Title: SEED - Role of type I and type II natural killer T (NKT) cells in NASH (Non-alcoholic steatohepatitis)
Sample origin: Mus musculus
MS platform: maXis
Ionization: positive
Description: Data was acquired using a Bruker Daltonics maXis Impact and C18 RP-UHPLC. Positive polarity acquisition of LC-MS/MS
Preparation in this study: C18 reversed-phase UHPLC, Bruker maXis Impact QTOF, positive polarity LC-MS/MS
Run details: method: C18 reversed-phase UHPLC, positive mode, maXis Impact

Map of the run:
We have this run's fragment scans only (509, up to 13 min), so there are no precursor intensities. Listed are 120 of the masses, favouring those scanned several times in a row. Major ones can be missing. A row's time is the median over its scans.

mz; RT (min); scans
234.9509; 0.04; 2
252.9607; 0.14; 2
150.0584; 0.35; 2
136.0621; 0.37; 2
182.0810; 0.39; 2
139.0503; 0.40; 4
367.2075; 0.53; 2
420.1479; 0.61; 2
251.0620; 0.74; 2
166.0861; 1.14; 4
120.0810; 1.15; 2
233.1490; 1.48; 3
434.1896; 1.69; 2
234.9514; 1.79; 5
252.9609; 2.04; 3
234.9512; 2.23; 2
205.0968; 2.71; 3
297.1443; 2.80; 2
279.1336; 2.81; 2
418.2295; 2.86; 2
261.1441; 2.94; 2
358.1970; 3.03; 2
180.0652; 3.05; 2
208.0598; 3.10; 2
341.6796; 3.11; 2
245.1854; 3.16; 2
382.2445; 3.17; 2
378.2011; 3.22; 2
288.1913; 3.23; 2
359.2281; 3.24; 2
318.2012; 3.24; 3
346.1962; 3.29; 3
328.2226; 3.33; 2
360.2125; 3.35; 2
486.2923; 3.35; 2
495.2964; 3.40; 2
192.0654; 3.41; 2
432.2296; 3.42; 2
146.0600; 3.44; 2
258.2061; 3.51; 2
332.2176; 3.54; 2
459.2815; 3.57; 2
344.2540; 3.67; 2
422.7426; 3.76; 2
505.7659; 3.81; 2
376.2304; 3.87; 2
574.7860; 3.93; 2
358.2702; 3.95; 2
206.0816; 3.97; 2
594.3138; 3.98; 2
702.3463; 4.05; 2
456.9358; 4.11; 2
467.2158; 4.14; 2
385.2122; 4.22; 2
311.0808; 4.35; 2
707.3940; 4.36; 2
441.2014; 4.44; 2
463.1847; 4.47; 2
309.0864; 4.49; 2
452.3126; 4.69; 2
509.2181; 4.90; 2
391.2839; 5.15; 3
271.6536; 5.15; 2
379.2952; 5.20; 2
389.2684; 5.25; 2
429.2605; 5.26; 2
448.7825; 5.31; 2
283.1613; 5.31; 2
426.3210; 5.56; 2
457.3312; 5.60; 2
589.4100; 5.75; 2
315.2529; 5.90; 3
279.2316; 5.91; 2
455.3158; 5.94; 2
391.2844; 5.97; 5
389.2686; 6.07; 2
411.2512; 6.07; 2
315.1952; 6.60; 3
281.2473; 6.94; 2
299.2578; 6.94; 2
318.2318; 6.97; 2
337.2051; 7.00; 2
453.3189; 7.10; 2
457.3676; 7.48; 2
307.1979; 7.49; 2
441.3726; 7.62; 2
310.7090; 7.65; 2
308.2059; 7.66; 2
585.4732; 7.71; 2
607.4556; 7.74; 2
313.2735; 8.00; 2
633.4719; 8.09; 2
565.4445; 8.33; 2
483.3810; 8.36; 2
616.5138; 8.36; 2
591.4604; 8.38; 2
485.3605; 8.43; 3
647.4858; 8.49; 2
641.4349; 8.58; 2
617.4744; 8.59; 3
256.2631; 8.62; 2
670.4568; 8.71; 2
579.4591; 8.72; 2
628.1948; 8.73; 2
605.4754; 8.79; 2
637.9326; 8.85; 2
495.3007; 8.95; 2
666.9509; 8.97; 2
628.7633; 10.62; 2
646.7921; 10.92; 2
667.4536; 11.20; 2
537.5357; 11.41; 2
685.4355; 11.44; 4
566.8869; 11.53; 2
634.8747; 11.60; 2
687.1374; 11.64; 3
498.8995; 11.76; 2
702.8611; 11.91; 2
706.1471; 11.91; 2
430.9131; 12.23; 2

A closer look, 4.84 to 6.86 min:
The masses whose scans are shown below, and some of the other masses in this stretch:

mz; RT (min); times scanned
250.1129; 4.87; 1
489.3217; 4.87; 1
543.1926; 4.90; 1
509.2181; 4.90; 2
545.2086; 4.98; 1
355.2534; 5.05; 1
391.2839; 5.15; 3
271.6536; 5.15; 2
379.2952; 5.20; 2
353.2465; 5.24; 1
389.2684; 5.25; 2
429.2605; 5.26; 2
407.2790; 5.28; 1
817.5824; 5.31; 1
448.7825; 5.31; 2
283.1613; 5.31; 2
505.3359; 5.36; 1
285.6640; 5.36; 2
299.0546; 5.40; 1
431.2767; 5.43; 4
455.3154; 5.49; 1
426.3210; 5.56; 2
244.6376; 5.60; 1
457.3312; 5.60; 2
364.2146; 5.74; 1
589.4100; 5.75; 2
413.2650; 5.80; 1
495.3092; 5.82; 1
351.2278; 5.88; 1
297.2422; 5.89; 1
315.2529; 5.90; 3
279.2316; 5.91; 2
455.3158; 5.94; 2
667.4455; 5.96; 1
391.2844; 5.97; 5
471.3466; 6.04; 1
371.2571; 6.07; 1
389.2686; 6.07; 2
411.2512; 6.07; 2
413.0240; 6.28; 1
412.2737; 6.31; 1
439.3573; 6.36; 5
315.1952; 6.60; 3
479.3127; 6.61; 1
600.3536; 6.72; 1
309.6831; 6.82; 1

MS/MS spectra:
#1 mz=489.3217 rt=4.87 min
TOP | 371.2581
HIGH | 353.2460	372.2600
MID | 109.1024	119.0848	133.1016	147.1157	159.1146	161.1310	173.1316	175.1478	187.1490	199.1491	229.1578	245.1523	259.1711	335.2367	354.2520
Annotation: Low-mass fragments fit 133.1016 C10H13+. No confident formula. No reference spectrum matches.

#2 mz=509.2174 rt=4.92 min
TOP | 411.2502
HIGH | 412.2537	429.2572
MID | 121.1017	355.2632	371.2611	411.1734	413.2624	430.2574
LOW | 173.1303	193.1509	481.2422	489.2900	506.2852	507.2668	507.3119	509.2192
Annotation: Tentative composition C24H38NaO8S+. Another ion of the same compound would help confirm this. Confidence 0.67.
Peaks:
- 509.2192 precursor
- 411.2502 C24H36NaO4+
- 121.1017 C9H13+

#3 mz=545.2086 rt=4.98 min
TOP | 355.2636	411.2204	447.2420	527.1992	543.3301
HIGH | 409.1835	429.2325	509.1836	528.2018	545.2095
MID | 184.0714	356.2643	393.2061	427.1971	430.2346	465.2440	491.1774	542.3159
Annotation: Neutral losses: H2O to 527.1992, HPO3 to 465.2440. No confident formula. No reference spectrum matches.

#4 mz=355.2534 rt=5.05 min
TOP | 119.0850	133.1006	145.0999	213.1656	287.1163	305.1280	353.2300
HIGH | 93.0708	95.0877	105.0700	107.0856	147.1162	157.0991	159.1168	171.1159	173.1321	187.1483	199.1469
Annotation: Low-mass fragments fit 133.1006 C10H13+, 119.0850 C9H11+, 107.0856 C8H11+, 105.0700 C8H9+. No confident formula. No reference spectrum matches.

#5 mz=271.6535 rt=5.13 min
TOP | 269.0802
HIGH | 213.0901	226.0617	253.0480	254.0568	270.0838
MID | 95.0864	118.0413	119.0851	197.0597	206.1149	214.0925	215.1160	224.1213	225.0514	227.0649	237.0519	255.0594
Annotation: No confident formula. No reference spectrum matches.

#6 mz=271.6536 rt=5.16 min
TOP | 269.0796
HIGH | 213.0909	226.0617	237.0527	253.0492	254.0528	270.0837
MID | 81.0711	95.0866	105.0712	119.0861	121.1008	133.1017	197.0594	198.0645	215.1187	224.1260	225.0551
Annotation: No confident formula. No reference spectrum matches.

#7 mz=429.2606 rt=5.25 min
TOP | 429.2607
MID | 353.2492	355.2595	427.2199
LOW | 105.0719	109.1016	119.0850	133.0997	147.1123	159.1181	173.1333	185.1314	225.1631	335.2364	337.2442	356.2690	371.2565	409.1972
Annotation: Likely formula C24H38O5 ([M+Na]+, ion C24H38NaO5+).

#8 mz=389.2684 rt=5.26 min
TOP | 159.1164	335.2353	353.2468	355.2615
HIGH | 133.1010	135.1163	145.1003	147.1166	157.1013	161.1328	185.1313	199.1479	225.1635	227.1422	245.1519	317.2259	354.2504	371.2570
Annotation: Composition C24H37O4+; not identified further. Confidence 1.00. Likely class: Steroids and steroid derivatives.
Structure candidates, most likely first:
- 27% 3,12-Diketocholanic acid, CC(CCC(=O)O)C1CCC2C3CCC4CC(=O)CCC4(C)C3CC(=O)C12C as [M+H]+
- 6% CC(CCC(=O)O)C1CCC2C3C(=O)C(O)C4CC(O)CCC4(C)C3CCC12C as [M+H-H2O]+
- 4% 7-Ketodeoxycholic acid, CC(CCC(=O)O)C1CCC2C3C(=O)CC4CC(O)CCC4(C)C3CC(O)C12C as [M+H-H2O]+
- 3% 3,7-Diketocholanic acid, CC(CCC(=O)O)C1CCC2C3C(=O)CC4CC(=O)CCC4(C)C3CCC12C as [M+H]+
- 3% CC(CCC(=O)O)C1CCC2C3C(=O)CC4CC(O)CCC4(C)C3C(O)CC12C as [M+H-H2O]+
- 57% something else
Peaks:
- 371.2570 C24H35O3+
- 353.2468 C24H33O2+
- 317.2259 C24H29+
- 227.1422 C16H19O+
- 225.1635 C17H21+
- 199.1479 C15H19+
- 161.1328 C12H17+
- 159.1164 C12H15+
- 157.1013 C12H13+
- 147.1166 C11H15+
- 145.1003 C11H13+
- 135.1163 C10H15+
- 133.1010 C10H13+

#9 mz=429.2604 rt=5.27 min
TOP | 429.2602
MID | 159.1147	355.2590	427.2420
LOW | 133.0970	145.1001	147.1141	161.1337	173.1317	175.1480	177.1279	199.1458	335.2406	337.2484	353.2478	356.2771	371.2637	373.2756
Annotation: Composition C24H38NaO5+; not identified further. A better scan would help confirm this.

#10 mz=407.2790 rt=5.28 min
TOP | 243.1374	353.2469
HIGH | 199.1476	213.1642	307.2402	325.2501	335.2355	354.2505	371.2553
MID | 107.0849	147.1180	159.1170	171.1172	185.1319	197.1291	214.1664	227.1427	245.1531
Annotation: Comes out with scan 7, and together they fit one molecule, C24H38O5, as [M+Na]+ there and [M+H]+ here. [M+H]+ of C24H38O5, probably 3-alpha-7-beta-12-keto, CC(CCC(=O)O)C1CCC2C3C(O)CC4CC(O)CCC4(C)C3CC(=O)C12C.

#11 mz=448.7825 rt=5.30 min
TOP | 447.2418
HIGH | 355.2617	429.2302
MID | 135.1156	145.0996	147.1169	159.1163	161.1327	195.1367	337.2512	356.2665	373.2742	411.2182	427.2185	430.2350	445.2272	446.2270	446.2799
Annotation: Low-mass fragments fit 161.1327 C12H17+, 159.1163 C12H15+, 147.1169 C11H15+. No confident formula. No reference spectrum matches.

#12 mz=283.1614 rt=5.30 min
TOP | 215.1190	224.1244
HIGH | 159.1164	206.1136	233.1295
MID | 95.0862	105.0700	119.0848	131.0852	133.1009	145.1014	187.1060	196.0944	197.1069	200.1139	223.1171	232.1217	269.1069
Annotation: No confident formula. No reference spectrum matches.

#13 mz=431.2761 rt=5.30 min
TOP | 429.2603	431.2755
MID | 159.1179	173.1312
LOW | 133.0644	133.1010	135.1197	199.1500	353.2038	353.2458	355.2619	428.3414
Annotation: Composition C24H40NaO5+; not identified further. A better scan would help confirm this.

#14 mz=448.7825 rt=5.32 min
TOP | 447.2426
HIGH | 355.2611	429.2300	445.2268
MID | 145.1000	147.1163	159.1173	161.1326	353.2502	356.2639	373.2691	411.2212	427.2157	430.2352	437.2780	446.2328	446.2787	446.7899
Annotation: Low-mass fragments fit 161.1326 C12H17+, 159.1173 C12H15+, 147.1163 C11H15+. No confident formula. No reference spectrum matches.

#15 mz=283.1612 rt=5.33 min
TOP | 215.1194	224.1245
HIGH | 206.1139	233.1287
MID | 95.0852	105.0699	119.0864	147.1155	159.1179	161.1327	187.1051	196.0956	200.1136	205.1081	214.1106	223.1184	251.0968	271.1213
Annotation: Low-mass fragments fit 95.0852 C7H11+. No confident formula. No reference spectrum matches.

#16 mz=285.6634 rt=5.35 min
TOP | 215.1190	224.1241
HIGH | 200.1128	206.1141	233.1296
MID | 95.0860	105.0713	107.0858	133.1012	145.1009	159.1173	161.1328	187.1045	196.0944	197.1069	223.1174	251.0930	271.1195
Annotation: No confident formula. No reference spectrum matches.

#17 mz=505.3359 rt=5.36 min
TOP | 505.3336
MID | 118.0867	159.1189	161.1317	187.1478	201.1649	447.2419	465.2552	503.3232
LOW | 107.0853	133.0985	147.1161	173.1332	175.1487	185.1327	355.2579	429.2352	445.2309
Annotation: Low-mass fragments fit 173.1332 C13H17+, 118.0867 C5H12NO2+, 107.0853 C8H11+. No confident formula. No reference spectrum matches.

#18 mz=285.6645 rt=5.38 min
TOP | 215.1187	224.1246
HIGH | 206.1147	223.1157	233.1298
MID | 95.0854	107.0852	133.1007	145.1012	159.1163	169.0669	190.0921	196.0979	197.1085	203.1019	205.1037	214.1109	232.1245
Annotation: No confident formula. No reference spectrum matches.

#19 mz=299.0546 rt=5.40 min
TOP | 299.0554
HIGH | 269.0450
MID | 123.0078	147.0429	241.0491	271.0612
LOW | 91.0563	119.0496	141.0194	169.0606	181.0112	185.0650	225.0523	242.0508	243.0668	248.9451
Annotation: Likely formula C16H10O6 ([M+H]+, ion C16H11O6+). Confidence 0.81. Likely class: Isoflavonoids. A better scan would help confirm this.
Structure candidates for C16H10O6 [M+H]+, most likely first:
- 20% Irilone, O=c1c(-c2ccc(O)cc2)coc2cc3c(c(O)c12)OCO3
- 10% 5-hydroxypseudobaptigenin, O=c1c(-c2ccc3c(c2)OCO3)coc2cc(O)cc(O)c12
- 6% O=c1c(-c2cc3c(cc2O)OCO3)coc2cc(O)ccc12
- 6% 5'-hydroxy-pseudobaptigenin, O=c1c(-c2cc(O)c3c(c2)OCO3)coc2cc(O)ccc12
- 5% 3-(1,3-benzodioxol-5-yl)-6,7-dihydroxychromen-4-one, O=c1c(-c2ccc3c(c2)OCO3)coc2cc(O)c(O)cc12
- 53% something else
Peaks:
- 299.0554 precursor
- 271.0612 C15H11O5+
- 269.0450 C15H9O5+
- 241.0491 C14H9O4+
- 119.0496 C8H7O+

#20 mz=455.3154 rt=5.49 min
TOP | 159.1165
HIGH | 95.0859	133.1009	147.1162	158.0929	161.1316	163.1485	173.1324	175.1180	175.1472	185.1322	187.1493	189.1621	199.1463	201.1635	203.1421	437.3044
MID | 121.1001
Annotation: Tentative composition C29H43O4+. Confidence 0.69.
Peaks:
- 437.3044 C29H41O3+
- 201.1635 C15H21+
- 185.1322 C14H17+
- 175.1472 C13H19+
- 173.1324 C13H17+
- 163.1485 C12H19+
- 161.1316 C12H17+
- 159.1165 C12H15+
- 147.1162 C11H15+
- 133.1009 C10H13+
- 95.0859 C7H11+

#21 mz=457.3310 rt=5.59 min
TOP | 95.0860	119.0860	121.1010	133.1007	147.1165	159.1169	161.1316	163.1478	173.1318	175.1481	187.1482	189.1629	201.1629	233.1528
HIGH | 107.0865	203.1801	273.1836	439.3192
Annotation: Likely formula C29H44O4 ([M+H]+, ion C29H45O4+). Confidence 0.82.
Structure candidates for C29H44O4 [M+H]+, most likely first:
- 18% 30-Norhederagenin, C=C1CCC2(C(=O)O)CCC3(C)C(=CCC4C5(C)CCC(O)C(C)(CO)C5CCC43C)C2C1
- 4% CC1CCCC2(C(=O)O)CCC3(C)C(=CCC4C5(C)CC(O)C(=O)C(C)(C)C5CCC43C)C12
- 78% something else
Peaks:
- 439.3192 C29H43O3+
- 233.1528 C15H21O2+
- 203.1801 C15H23+
- 201.1629 C15H21+
- 189.1629 C14H21+
- 187.1482 C14H19+
- 175.1481 C13H19+
- 173.1318 C13H17+
- 163.1478 C12H19+
- 161.1316 C12H17+
- 159.1169 C12H15+
- 147.1165 C11H15+
- 133.1007 C10H13+
- 121.1010 C9H13+
- 119.0860 C9H11+
- 107.0865 C8H11+
- 95.0860 C7H11+

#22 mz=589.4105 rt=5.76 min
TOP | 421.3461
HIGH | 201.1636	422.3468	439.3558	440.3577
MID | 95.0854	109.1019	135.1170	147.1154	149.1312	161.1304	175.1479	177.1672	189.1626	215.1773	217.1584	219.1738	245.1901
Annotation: Likely formula C35H56O7 ([M+H]+, ion C35H57O7+). Confidence 0.77.
Peaks:
- 439.3558 C30H47O2+
- 421.3461 C30H45O+
- 245.1901 C17H25O+
- 219.1738 C15H23O+
- 217.1584 C15H21O+
- 201.1636 C15H21+
- 175.1479 C13H19+
- 135.1170 C10H15+
- 109.1019 C8H13+
- 95.0854 C7H11+

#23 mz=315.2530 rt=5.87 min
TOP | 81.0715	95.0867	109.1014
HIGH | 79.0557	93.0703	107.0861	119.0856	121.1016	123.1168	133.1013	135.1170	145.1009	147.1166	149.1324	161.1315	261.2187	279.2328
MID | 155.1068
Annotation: Likely formula C18H34O4 ([M+H]+, ion C18H35O4+). Confidence 0.90.
Structure candidates for C18H34O4 [M+H]+, most likely first:
- 11% 18-hydroxy-(9,10)-epoxy-octadecanoate, O=C(O)CCCCCCCC1OC1CCCCCCCCO
- 89% something else
Peaks:
- 279.2328 C18H31O2+
- 155.1068 C9H15O2+
- 149.1324 C11H17+
- 147.1166 C11H15+
- 145.1009 C11H13+
- 135.1170 C10H15+
- 133.1013 C10H13+
- 123.1168 C9H15+
- 121.1016 C9H13+
- 119.0856 C9H11+
- 109.1014 C8H13+
- 107.0861 C8H11+
- 93.0703 C7H9+

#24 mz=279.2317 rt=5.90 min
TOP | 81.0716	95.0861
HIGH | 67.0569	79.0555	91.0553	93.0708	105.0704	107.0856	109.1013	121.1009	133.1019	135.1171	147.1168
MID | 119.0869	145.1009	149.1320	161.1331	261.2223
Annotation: Elutes with scan 23, and together they fit one molecule, C18H34O4, as [M+H]+ there and [M+H-2H2O]+ here. So this ion is probably C18H31O2+.
Peaks:
- 261.2223 C18H29O+
- 161.1331 C12H17+
- 149.1320 C11H17+
- 147.1168 C11H15+
- 145.1009 C11H13+
- 135.1171 C10H15+
- 133.1019 C10H13+
- 121.1009 C9H13+
- 109.1013 C8H13+
- 107.0856 C8H11+
- 105.0704 C8H9+
- 95.0861 C7H11+
- 93.0708 C7H9+

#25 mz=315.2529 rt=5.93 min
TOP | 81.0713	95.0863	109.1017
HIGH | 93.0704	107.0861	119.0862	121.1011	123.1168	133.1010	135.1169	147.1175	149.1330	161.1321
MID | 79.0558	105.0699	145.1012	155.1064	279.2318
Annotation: Likely formula C18H34O4 ([M+H]+, ion C18H35O4+). Confidence 0.90.
Structure candidates for C18H34O4 [M+H]+, most likely first:
- 11% 18-hydroxy-(9,10)-epoxy-octadecanoate, O=C(O)CCCCCCCC1OC1CCCCCCCCO
- 89% something else
Peaks:
- 279.2318 C18H31O2+
- 161.1321 C12H17+
- 155.1064 C9H15O2+
- 149.1330 C11H17+
- 147.1175 C11H15+
- 145.1012 C11H13+
- 135.1169 C10H15+
- 133.1010 C10H13+
- 123.1168 C9H15+
- 121.1011 C9H13+
- 119.0862 C9H11+
- 109.1017 C8H13+
- 107.0861 C8H11+
- 105.0699 C8H9+
- 95.0863 C7H11+
- 93.0704 C7H9+

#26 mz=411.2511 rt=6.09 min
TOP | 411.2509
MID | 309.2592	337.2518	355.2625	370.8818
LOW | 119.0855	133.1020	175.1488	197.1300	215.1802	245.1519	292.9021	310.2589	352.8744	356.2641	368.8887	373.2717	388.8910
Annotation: Tentative composition C24H36NaO4+. A better scan would help confirm this.

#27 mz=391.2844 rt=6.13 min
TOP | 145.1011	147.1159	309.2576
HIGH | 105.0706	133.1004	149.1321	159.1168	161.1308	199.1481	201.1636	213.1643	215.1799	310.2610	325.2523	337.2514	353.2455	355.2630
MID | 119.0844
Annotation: Tentatively 12-Ketolithocholic acid, CC(CCC(=O)O)C1CCC2C3CCC4CC(O)CCC4(C)C3CC(=O)C12C (C24H38O4, [M+H]+). Confidence 0.55. Likely class: Steroids and steroid derivatives.
Structure candidates for C24H38O4 [M+H]+, most likely first:
- 55% 12-Ketolithocholic acid, CC(CCC(=O)O)C1CCC2C3CCC4CC(O)CCC4(C)C3CC(=O)C12C
- 5% CC(CC(O)C(=O)O)C1CCC2C3CCC4CCCCC4(C)C3CC(=O)C12C
- 4% 7beta-Hydroxy-12-oxo-5beta-cholan-24-oic Acid, CC(CCC(=O)O)C1CCC2C3C(O)CC4CCCCC4(C)C3CC(=O)C12C
- 36% something else
Peaks:
- 355.2630 C24H35O2+
- 337.2514 C24H33O+
- 325.2523 C23H33O+
- 309.2576 C23H33+
- 215.1799 C16H23+
- 213.1643 C16H21+
- 201.1636 C15H21+
- 199.1481 C15H19+
- 159.1168 C12H15+
- 149.1321 C11H17+
- 147.1159 C11H15+
- 145.1011 C11H13+
- 133.1004 C10H13+
- 105.0706 C8H9+

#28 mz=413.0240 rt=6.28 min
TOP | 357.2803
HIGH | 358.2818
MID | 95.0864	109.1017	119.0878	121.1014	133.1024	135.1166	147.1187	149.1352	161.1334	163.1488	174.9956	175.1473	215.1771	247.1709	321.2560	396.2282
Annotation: Low-mass fragments fit 163.1488 C12H19+, 135.1166 C10H15+, 121.1014 C9H13+, 109.1017 C8H13+. No confident formula. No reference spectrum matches.

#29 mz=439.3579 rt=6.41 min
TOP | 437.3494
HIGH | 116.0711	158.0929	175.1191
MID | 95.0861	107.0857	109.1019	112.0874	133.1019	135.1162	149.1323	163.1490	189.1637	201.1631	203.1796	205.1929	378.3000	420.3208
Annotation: Composition C30H47O2+; not identified further. Some main peaks are unassigned, so the spectrum may be mixed.

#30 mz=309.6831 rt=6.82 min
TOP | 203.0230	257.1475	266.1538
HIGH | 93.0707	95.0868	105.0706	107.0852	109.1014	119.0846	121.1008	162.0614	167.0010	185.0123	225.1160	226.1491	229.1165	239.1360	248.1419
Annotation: Low-mass fragments fit 109.1014 C8H13+, 107.0852 C8H11+. No confident formula. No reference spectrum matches.

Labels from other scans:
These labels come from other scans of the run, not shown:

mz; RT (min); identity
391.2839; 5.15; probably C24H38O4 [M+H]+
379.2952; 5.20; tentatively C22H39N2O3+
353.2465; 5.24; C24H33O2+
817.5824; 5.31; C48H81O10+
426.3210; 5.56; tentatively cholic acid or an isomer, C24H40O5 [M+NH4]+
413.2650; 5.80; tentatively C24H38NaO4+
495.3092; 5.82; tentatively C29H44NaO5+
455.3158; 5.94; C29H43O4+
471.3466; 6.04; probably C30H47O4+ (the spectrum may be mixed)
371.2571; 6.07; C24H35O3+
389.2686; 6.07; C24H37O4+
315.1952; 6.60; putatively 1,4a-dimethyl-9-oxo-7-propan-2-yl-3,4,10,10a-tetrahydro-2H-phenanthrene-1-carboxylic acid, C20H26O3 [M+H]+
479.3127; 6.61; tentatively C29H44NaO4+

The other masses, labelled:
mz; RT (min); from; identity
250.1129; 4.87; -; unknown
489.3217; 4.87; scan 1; unknown
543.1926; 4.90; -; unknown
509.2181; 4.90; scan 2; tentatively C24H38NaO8S+
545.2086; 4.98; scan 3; unknown
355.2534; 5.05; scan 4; unknown
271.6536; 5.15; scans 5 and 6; unknown
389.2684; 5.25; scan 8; C24H37O4+
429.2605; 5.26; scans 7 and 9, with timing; probably [M+Na]+ of the molecule that gives 407.2790 (likely 3-alpha-7-beta-12-keto)
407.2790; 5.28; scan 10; likely 3-alpha-7-beta-12-keto, C24H38O5 [M+H]+
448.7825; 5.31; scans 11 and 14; unknown
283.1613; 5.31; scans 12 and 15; unknown
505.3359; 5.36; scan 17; unknown
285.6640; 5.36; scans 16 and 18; unknown
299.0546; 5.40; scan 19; probably C16H10O6 [M+H]+
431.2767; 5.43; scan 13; probably C24H40NaO5+
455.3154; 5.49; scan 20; tentatively C29H43O4+
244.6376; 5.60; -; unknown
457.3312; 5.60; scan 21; probably C29H44O4 [M+H]+
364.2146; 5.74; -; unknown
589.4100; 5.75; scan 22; probably C35H56O7 [M+H]+
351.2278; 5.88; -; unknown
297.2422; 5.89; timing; probably [M+H-H2O]+ of the molecule that gives 315.2529 (C18H34O4)
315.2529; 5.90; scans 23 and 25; probably C18H34O4 [M+H]+
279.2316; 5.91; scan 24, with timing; probably [M+H-2H2O]+ of the molecule that gives 315.2529 (C18H34O4)
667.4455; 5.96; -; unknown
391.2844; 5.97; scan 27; tentatively 12-Ketolithocholic acid, C24H38O4 [M+H]+
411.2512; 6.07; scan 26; tentatively C24H36NaO4+
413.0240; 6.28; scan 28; unknown
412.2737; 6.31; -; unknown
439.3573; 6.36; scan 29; probably C30H47O2+ (the spectrum may be mixed)
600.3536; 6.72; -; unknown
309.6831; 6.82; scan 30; unknown

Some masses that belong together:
- At 5.28 min, 2 masses probably come from one molecule, likely 3-alpha-7-beta-12-keto (C24H38O5): 407.2790 [M+H]+ and 429.2605 [M+Na]+.
- At 5.90 min, 3 masses probably come from one molecule, C18H34O4: 315.2529 [M+H]+, 297.2422 [M+H-H2O]+ and 279.2316 [M+H-2H2O]+.